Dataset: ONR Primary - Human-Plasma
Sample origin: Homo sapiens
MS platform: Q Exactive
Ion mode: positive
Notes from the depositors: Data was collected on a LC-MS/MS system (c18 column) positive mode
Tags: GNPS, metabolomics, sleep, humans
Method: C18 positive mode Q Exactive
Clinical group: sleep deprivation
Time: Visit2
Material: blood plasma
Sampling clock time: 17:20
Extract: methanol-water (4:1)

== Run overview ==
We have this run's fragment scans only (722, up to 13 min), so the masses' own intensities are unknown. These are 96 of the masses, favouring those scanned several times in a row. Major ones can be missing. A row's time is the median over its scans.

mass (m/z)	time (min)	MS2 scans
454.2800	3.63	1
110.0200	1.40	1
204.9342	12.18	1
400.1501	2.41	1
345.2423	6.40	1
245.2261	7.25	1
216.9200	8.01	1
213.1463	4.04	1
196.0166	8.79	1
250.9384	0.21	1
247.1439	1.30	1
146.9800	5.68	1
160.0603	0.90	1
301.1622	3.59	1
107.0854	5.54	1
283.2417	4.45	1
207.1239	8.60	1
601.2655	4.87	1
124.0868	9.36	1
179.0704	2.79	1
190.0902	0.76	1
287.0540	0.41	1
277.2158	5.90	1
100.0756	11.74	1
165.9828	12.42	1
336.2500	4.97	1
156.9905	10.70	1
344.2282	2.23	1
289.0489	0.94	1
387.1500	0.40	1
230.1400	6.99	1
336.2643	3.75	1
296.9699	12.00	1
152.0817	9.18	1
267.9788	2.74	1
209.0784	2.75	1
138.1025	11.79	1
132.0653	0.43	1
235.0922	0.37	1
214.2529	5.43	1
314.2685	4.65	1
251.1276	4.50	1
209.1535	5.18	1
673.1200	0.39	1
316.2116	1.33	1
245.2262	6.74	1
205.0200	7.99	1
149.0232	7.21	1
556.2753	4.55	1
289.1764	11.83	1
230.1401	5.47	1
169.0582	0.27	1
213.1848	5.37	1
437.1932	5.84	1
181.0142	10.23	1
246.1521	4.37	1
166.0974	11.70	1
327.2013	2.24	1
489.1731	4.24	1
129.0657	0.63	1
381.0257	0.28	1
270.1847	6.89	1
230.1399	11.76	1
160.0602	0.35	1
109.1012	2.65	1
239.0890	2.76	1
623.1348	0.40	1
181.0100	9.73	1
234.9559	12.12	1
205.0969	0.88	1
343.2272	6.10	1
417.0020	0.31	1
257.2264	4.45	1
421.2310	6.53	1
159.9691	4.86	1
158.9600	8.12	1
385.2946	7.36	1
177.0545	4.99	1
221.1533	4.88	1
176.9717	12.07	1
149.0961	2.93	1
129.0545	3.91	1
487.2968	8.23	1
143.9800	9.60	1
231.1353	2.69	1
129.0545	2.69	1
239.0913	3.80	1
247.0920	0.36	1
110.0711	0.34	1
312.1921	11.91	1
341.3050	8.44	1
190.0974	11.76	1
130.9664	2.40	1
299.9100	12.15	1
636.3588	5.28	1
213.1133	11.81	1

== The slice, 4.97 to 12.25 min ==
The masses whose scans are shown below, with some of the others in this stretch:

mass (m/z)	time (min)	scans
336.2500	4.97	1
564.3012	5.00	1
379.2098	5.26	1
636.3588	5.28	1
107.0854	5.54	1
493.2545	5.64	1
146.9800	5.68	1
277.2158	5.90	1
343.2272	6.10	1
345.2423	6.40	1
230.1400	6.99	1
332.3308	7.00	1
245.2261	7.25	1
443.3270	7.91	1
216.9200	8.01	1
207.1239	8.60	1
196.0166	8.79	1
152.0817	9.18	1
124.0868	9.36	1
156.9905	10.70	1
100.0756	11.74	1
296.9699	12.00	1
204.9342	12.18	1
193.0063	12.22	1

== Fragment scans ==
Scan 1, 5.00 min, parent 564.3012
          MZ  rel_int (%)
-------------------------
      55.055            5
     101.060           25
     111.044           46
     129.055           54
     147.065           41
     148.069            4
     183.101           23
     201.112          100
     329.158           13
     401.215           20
Likely formula C26H42O12 ([M+NH4]+, ion C26H46NO12+). Likely class: Carboxylic acids and derivatives.
Peak assignments:
329.158 C16H25O7+
201.112 C10H17O4+
183.101 C10H15O3+
147.065 C6H11O4+
129.055 C6H9O3+
111.044 C6H7O2+
101.060 C5H9O2+
55.055 C4H7+
Structure candidates for C26H42O12 [M+NH4]+, most likely first:
0.18 O=C(O)CCCCC(=O)OCCCCOC(=O)CCCCC(=O)OCCCCOC(=O)CCCCC(=O)O (in silico)
0.82 none of these

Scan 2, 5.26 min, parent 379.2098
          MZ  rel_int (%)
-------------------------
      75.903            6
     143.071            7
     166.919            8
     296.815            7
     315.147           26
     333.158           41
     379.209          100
Ion formula probably C20H28N4NaO2+.
Peak assignments:
379.209 C20H28N4NaO2+ (precursor)
333.158 C19H22N2NaO2+ (CH6N2 lost)
143.071 C8H10NNa+•

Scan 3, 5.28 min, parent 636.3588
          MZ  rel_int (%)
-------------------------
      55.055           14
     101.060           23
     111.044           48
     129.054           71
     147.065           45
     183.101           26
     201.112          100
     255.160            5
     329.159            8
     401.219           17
Likely formula C30H50O13 ([M+NH4]+, ion C30H54NO13+).
Peak assignments:
329.159 C16H25O7+
201.112 C10H17O4+
183.101 C10H15O3+
147.065 C6H11O4+
129.054 C6H9O3+
111.044 C6H7O2+
101.060 C5H9O2+
55.055 C4H7+
Structure candidates for C30H50O13 [M+NH4]+, most likely first:
0.19 O=C(O)CCCCC(=O)OCCCCOC(=O)CCCCC(=O)OCCCCOC(=O)CCCCC(=O)OCCCCO (in silico)
0.81 none of these

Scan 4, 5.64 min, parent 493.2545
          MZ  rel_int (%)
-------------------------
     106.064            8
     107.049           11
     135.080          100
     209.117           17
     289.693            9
Tentative formulas, best first: C25H37N2O8+ 0.10. Small ions: 135.080 C9H11O+, 107.049 C7H7O+.

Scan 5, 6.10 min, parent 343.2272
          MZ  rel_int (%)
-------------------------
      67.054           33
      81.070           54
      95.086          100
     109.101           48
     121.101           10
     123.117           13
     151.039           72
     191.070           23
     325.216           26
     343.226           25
Composition C22H31O3+; not identified further.
Peak assignments:
343.226 C22H31O3+ (precursor)
325.216 C22H29O2+ (H2O lost)
191.070 C11H11O3+ (C11H20 lost)
151.039 C8H7O3+ (C14H24 lost)
123.117 C9H15+
121.101 C9H13+
109.101 C8H13+
95.086 C7H11+
81.070 C6H9+
67.054 C5H7+

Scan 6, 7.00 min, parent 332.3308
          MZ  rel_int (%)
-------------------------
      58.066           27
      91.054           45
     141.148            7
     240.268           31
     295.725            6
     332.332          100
Composition C23H42N+; not identified further. Likely class: Benzene and substituted derivatives.
Peak assignments:
332.332 C23H42N+ (precursor)
240.268 C16H34N+ (C7H8 lost)
91.054 C7H7+
58.066 C3H8N+

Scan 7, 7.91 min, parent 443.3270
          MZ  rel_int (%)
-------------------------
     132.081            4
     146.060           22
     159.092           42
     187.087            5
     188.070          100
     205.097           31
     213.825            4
C16:0 N-Acyl Tryptophan, C27H42N2O3, [M+H]+, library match (level 2). SMILES CCCCCCCCCCCCCCCC(=O)NC(Cc1c[nH]c2ccccc12)C(=O)O The spectrum does not place double bonds or branches. Class: Carboxylic acids and derivatives.
Peak assignments:
205.097 C11H13N2O2+
188.070 C11H10NO2+
187.087 C11H11N2O+
159.092 C10H11N2+
146.060 C9H8NO+
132.081 C9H10N+

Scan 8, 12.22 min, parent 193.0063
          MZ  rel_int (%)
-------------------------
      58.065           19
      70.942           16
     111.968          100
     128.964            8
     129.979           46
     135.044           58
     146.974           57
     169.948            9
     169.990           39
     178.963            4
Reads as inorganic or metal-containing ion.

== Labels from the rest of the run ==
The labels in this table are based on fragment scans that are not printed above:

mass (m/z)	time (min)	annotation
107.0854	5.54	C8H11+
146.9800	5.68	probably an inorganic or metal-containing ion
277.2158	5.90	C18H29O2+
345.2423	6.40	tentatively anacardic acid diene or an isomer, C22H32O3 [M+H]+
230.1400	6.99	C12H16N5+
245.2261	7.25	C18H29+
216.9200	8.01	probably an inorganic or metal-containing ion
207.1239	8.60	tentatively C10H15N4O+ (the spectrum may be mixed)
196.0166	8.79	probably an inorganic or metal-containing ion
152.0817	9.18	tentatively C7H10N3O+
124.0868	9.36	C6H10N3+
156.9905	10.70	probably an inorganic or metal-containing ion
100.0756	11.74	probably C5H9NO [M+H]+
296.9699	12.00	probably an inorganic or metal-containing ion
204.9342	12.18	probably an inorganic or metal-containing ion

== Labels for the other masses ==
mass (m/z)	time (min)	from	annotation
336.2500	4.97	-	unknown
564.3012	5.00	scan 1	probably C26H42O12 [M+NH4]+
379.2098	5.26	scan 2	tentatively C20H28N4NaO2+
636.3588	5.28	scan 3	probably C30H50O13 [M+NH4]+
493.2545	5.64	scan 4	unknown
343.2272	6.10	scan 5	C22H31O3+
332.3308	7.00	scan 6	C23H42N+
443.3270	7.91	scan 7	putatively C16:0 N-Acyl Tryptophan or an isomer, C27H42N2O3 [M+H]+
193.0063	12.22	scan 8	probably an inorganic or metal-containing ion